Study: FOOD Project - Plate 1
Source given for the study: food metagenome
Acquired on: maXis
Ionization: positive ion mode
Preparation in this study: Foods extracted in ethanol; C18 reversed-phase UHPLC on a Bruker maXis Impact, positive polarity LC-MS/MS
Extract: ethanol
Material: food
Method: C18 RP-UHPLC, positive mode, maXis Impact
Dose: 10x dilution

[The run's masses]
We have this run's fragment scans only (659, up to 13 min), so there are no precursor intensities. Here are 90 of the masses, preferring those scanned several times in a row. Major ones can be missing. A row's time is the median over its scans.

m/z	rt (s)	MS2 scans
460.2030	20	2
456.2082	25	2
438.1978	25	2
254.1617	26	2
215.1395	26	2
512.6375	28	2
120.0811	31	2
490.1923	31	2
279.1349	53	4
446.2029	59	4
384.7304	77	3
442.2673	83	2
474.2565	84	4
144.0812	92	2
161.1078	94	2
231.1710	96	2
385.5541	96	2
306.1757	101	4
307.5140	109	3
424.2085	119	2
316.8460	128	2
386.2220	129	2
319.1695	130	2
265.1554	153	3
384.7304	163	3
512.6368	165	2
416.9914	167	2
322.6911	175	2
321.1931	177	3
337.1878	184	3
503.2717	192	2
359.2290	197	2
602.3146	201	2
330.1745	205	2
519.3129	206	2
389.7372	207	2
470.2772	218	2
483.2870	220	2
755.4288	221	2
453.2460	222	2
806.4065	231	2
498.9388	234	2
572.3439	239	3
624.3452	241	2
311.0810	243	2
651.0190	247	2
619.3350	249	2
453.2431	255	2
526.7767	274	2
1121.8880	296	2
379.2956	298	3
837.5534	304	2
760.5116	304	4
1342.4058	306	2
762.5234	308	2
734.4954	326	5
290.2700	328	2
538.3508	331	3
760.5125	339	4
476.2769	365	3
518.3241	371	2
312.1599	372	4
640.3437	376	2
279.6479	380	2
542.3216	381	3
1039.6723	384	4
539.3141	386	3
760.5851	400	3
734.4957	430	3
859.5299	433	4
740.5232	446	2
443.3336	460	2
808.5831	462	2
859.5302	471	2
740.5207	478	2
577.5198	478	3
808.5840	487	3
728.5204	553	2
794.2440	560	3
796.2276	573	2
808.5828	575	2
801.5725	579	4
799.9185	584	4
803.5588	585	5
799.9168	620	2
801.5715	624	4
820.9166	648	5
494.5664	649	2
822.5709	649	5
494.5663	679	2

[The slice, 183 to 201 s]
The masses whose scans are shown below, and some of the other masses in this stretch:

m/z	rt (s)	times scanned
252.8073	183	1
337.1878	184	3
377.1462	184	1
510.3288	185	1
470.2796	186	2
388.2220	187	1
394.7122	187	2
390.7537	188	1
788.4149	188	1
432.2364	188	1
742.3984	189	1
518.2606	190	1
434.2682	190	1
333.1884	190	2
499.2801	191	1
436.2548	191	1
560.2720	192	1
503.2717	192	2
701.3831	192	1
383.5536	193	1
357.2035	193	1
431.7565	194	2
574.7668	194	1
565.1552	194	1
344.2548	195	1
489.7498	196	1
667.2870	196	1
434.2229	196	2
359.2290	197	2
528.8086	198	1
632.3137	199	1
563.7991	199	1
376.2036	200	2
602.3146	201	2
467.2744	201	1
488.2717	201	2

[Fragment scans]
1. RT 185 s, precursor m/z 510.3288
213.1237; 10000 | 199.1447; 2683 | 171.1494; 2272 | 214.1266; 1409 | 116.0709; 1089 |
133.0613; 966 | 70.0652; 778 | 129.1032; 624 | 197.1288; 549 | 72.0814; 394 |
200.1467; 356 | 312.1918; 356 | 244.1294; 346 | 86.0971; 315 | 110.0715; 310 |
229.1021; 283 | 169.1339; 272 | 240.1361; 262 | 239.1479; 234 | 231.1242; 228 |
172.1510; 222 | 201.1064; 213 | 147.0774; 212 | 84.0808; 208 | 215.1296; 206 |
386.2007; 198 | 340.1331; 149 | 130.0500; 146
Assigned product ions: 213.1237 C10H17N2O3+, 199.1447 C10H19N2O2+. [M+H]+ of C25H43N5O6; probably CC(C)C(N)C(=O)NC(C(=O)NC(C(=O)N1CCCC1C(=O)N1CCCC1C(=O)O)C(C)C)C(C)C or a near isomer. Likely class: Polypeptides.

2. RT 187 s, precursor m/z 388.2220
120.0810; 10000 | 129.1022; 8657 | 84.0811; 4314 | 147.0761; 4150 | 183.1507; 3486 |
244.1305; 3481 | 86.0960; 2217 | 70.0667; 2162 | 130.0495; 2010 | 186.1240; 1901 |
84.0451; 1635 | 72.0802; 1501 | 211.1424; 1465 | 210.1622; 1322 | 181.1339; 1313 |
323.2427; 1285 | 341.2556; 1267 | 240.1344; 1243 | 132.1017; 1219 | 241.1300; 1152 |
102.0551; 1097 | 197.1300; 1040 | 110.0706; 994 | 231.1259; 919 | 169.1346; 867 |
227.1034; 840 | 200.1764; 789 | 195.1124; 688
By mass alone: 147.0761 C5H11N2O3+, 130.0495 C5H8NO3+, 120.0810 C8H10N+, 86.0960 C5H12N+, 84.0811 C5H10N+. Possible markers: 120.0810 (phenylalanine immonium), 86.0960 (leucine or isoleucine immonium), 84.0811 (lysine or pipecolate immonium). No formula scored well. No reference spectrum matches.

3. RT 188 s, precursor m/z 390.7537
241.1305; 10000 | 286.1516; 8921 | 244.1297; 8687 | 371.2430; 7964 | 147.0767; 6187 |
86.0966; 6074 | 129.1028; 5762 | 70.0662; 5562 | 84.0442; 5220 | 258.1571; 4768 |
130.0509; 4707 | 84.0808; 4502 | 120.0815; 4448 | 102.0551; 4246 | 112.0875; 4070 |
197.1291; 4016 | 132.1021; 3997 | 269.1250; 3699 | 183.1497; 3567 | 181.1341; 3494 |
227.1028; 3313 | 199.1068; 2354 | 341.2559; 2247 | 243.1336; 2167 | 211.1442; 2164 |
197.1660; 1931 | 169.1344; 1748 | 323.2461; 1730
By mass alone: 147.0767 C5H11N2O3+, 130.0509 C5H8NO3+, 86.0966 C5H12N+, 84.0442 C4H6NO+, 70.0662 C4H8N+. Possible markers: 86.0966 (leucine or isoleucine immonium), 84.0442 (glutamate or glutamine fragment), 70.0662 (proline immonium). No formula scored well. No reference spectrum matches.

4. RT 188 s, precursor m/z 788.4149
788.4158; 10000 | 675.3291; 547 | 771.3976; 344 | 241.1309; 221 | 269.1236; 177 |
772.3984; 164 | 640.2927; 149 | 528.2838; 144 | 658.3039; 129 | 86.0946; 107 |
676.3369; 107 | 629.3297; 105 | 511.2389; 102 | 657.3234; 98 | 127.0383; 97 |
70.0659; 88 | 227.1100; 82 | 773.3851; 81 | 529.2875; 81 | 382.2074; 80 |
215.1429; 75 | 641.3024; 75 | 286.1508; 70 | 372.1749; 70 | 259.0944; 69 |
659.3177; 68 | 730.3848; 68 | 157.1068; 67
Fragment formulas: 675.3291 C27H47N8O12+, 241.1309 C10H17N4O3+. Tentative composition C33H58N9O13+.

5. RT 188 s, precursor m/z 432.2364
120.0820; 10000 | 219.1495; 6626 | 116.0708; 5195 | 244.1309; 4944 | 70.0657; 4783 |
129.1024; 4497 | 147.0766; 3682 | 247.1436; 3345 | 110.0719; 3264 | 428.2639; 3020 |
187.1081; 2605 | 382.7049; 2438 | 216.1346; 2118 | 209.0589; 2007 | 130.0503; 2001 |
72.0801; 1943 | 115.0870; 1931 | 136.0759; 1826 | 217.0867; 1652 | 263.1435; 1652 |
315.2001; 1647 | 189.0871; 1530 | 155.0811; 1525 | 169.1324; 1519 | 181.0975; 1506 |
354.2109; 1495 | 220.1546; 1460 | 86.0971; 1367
By mass alone: 147.0766 C5H11N2O3+, 130.0503 C5H8NO3+, 120.0820 C8H10N+, 116.0708 C5H10NO2+, 70.0657 C4H8N+. Possible markers: 120.0820 (phenylalanine immonium), 70.0657 (proline immonium). No formula scored well. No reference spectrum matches.

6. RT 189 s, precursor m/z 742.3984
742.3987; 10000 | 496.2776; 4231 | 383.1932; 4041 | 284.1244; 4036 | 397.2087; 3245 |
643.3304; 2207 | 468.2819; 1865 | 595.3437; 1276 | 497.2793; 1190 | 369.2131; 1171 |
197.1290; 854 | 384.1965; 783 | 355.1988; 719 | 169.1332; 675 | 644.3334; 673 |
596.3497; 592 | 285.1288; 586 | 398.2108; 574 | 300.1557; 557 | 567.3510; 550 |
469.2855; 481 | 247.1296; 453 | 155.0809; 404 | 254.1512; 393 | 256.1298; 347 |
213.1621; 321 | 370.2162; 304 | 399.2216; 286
[M+H]+ of C33H55N7O12; a weak lead is CCC(C)C(NC(=O)C(CCC(=O)O)NC(=O)CNC(=O)C1CCCN1C(=O)C(N)C(C)C)C(=O)NC(C(=O)NC(CCC(=O)O)C(=O)O)C(C)C or something close to it.

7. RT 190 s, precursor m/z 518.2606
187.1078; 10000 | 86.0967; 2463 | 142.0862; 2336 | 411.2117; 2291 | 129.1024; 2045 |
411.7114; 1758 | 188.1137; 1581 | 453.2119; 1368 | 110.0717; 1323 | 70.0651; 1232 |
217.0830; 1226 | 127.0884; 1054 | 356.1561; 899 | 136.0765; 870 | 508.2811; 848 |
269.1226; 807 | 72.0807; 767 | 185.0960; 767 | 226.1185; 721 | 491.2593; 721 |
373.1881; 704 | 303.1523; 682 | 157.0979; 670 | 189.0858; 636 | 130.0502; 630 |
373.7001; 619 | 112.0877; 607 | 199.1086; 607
By mass alone: 136.0765 C8H10NO+, 130.0502 C5H8NO3+, 86.0967 C5H12N+, 72.0807 C4H10N+, 70.0651 C4H8N+. Possible markers: 86.0967 (leucine or isoleucine immonium). No formula scored well. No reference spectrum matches.

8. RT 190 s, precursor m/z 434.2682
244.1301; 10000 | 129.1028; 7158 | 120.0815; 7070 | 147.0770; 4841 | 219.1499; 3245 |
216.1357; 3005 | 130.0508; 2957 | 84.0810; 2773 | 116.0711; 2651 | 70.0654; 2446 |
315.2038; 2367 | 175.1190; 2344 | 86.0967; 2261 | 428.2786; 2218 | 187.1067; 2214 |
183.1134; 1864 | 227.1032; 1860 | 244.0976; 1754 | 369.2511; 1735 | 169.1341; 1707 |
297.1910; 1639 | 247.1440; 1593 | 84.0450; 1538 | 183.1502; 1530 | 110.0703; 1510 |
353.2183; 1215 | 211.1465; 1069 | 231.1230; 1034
By mass alone: 130.0508 C5H8NO3+, 129.1028 C6H13N2O+, 120.0815 C8H10N+, 116.0711 C5H10NO2+, 84.0810 C5H10N+. Possible markers: 120.0815 (phenylalanine immonium), 84.0810 (lysine or pipecolate immonium). No formula scored well. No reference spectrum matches.

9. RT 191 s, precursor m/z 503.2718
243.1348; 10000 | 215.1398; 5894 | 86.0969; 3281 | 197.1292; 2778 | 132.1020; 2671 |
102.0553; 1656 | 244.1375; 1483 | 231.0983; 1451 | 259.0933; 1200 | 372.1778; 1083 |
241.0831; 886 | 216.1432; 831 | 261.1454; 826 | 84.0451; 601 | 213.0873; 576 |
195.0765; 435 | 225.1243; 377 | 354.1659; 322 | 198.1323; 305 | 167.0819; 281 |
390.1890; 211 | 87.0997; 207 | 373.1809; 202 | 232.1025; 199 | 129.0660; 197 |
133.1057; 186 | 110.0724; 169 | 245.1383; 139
Peaks explained: 243.1348 C11H19N2O4+, 215.1398 C10H19N2O3+, 86.0969 C5H12N+. [M+H]+ of C22H38N4O9; a weak lead is CC(C)CC(N)C(=O)NC(CCC(=O)O)C(=O)NC(CCC(=O)O)C(=O)NC(CC(C)C)C(=O)O or something close to it. Likely class: Polypeptides.
Chance of each structure for C22H38N4O9 [M+H]+: CC(C)CC(N)C(=O)NC(CCC(=O)O)C(=O)NC(CCC(=O)O)C(=O)NC(CC(C)C)C(=O)O 34% | something else 66%

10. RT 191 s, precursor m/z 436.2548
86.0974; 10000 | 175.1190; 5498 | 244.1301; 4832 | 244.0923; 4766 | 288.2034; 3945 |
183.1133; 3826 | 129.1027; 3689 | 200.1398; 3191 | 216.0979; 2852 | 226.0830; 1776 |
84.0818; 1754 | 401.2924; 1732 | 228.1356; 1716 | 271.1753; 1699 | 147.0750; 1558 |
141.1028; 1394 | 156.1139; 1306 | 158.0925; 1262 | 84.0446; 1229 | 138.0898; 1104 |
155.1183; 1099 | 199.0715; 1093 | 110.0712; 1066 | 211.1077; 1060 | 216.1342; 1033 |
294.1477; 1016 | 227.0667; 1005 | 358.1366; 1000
By mass alone: 158.0925 C6H12N3O2+, 110.0712 C5H8N3+, 86.0974 C5H12N+, 84.0818 C5H10N+, 84.0446 C4H6NO+. Possible markers: 86.0974 (leucine or isoleucine immonium), 84.0818 (lysine or pipecolate immonium). No formula scored well. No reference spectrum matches.

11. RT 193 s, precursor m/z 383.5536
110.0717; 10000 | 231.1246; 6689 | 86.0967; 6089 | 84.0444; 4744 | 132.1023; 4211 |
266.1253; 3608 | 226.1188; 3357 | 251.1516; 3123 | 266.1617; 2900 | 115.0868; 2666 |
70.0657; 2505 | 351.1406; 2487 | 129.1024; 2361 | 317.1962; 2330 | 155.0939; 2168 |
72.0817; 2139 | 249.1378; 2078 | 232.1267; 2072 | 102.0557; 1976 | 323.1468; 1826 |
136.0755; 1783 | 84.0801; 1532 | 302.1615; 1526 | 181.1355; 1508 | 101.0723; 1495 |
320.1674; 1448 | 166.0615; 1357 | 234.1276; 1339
By mass alone: 115.0868 C5H11N2O+, 86.0967 C5H12N+, 84.0444 C4H6NO+, 72.0817 C4H10N+, 70.0657 C4H8N+. Possible markers: 86.0967 (leucine or isoleucine immonium), 84.0444 (glutamate or glutamine fragment), 70.0657 (proline immonium). No formula scored well. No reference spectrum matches.

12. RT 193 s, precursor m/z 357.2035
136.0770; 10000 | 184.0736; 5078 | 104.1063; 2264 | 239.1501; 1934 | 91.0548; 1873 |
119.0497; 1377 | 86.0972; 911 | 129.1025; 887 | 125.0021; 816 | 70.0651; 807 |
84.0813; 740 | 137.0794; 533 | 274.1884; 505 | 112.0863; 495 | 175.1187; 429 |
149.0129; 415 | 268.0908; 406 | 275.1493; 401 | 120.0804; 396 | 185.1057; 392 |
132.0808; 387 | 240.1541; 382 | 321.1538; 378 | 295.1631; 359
By mass alone: 136.0770 C8H10NO+, 104.1063 C5H14NO+, 91.0548 C7H7+, 86.0972 C5H12N+, 70.0651 C4H8N+. Possible markers: 136.0770 (tyrosine immonium), 104.1063 (choline), 91.0548 (benzyl or tropylium). No formula scored well. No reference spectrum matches.

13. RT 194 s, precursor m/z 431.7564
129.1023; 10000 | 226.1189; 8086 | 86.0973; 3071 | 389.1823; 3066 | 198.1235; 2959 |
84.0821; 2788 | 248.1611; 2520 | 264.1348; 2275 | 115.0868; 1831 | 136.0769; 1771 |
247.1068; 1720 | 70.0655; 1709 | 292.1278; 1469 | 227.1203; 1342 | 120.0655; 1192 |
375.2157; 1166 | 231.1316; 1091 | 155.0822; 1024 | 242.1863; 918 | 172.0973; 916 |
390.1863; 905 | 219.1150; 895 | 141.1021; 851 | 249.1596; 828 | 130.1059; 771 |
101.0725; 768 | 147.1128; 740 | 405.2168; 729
By mass alone: 136.0769 C8H10NO+, 120.0655 C4H10NO3+, 115.0868 C5H11N2O+, 86.0973 C5H12N+, 70.0655 C4H8N+. Possible markers: 136.0769 (tyrosine immonium), 86.0973 (leucine or isoleucine immonium), 70.0655 (proline immonium). No formula scored well. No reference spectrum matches.

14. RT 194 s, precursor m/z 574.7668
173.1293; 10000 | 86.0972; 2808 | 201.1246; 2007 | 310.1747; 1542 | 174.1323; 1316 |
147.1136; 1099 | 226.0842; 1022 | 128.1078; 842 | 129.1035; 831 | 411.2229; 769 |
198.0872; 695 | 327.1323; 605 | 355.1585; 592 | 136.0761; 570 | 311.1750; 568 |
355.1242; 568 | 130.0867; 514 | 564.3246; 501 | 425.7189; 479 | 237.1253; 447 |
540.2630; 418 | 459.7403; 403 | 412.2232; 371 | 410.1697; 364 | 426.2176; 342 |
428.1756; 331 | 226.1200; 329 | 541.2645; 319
By mass alone: 129.1035 C6H13N2O+, 128.1078 C7H14NO+, 86.0972 C5H12N+. Possible markers: 86.0972 (leucine or isoleucine immonium). No formula scored well. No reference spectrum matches.

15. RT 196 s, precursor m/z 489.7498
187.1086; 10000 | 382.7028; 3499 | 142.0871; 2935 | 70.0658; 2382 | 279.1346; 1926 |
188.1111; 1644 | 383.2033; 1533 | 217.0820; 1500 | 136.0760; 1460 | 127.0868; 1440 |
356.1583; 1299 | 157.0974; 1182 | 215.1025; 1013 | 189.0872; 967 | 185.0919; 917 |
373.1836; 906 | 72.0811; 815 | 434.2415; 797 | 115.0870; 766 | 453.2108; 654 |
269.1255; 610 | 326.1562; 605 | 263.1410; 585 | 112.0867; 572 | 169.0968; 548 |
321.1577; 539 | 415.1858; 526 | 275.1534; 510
By mass alone: 142.0871 C7H12NO2+, 115.0870 C5H11N2O+, 112.0867 C5H10N3+, 72.0811 C4H10N+, 70.0658 C4H8N+. Possible markers: 70.0658 (proline immonium). No formula scored well. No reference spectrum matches.

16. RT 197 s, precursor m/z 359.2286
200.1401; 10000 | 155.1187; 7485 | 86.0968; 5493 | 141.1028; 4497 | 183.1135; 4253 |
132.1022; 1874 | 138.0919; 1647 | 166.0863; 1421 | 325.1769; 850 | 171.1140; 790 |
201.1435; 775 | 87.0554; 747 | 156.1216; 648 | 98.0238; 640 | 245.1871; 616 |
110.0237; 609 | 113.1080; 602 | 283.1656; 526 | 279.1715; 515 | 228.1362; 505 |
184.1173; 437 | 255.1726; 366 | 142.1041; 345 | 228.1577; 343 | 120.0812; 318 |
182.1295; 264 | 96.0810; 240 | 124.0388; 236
Assigned ions: 200.1401 C9H18N3O2+, 155.1187 C8H15N2O+, 141.1028 C7H13N2O+, 86.0968 C5H12N+. Likely formula C16H30N4O5 ([M+H]+, ion C16H31N4O5+). Likely class: Polypeptides.

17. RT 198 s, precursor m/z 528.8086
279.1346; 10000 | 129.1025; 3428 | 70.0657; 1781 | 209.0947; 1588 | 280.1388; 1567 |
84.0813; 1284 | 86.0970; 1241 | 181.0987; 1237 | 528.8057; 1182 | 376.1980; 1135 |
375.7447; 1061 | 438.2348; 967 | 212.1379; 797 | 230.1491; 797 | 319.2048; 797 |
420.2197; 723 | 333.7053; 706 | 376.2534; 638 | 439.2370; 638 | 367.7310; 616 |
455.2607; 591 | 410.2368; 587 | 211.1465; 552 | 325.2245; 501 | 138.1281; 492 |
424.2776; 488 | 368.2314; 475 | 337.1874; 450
By mass alone: 86.0970 C5H12N+, 84.0813 C5H10N+, 70.0657 C4H8N+. Possible markers: 70.0657 (proline immonium). No formula scored well. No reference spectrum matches.

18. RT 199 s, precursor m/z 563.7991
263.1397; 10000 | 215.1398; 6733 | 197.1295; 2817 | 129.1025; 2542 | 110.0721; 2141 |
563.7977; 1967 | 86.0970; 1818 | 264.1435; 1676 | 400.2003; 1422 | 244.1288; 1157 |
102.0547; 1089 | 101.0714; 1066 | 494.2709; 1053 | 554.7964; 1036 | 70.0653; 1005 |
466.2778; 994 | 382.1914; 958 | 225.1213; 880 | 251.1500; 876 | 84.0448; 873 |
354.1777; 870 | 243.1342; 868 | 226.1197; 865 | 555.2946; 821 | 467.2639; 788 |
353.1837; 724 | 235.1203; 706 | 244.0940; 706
By mass alone: 102.0547 C4H8NO2+, 101.0714 C4H9N2O+, 86.0970 C5H12N+, 84.0448 C4H6NO+, 70.0653 C4H8N+. Possible markers: 86.0970 (leucine or isoleucine immonium). No formula scored well. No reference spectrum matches.

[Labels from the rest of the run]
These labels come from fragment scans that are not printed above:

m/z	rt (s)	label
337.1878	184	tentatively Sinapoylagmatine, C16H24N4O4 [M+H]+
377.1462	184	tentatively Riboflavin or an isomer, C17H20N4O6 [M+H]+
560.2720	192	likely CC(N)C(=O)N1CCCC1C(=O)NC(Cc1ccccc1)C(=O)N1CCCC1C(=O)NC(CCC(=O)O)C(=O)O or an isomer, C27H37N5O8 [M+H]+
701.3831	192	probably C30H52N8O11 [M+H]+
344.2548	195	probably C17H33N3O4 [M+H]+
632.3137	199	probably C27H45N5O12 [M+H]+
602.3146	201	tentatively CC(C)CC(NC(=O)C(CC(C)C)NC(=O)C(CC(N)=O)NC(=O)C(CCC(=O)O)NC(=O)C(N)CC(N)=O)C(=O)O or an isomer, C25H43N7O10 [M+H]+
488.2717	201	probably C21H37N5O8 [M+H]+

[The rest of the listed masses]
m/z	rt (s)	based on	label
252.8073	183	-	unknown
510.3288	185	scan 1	likely CC(C)C(N)C(=O)NC(C(=O)NC(C(=O)N1CCCC1C(=O)N1CCCC1C(=O)O)C(C)C)C(C)C or an isomer, C25H43N5O6 [M+H]+
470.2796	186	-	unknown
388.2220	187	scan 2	unknown
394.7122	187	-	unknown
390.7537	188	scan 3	unknown
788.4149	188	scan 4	tentatively C33H58N9O13+
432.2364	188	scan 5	unknown
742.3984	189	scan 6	tentatively CCC(C)C(NC(=O)C(CCC(=O)O)NC(=O)CNC(=O)C1CCCN1C(=O)C(N)C(C)C)C(=O)NC(C(=O)NC(CCC(=O)O)C(=O)O)C(C)C or an isomer, C33H55N7O12 [M+H]+
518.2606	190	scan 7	unknown
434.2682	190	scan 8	unknown
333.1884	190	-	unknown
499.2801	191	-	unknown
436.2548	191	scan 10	unknown
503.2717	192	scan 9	tentatively CC(C)CC(N)C(=O)NC(CCC(=O)O)C(=O)NC(CCC(=O)O)C(=O)NC(CC(C)C)C(=O)O or an isomer, C22H38N4O9 [M+H]+
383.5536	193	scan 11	unknown
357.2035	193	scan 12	unknown
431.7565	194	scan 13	unknown
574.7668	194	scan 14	unknown
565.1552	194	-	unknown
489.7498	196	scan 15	unknown
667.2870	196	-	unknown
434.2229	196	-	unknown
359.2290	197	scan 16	probably C16H30N4O5 [M+H]+
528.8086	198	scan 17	unknown
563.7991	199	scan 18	unknown
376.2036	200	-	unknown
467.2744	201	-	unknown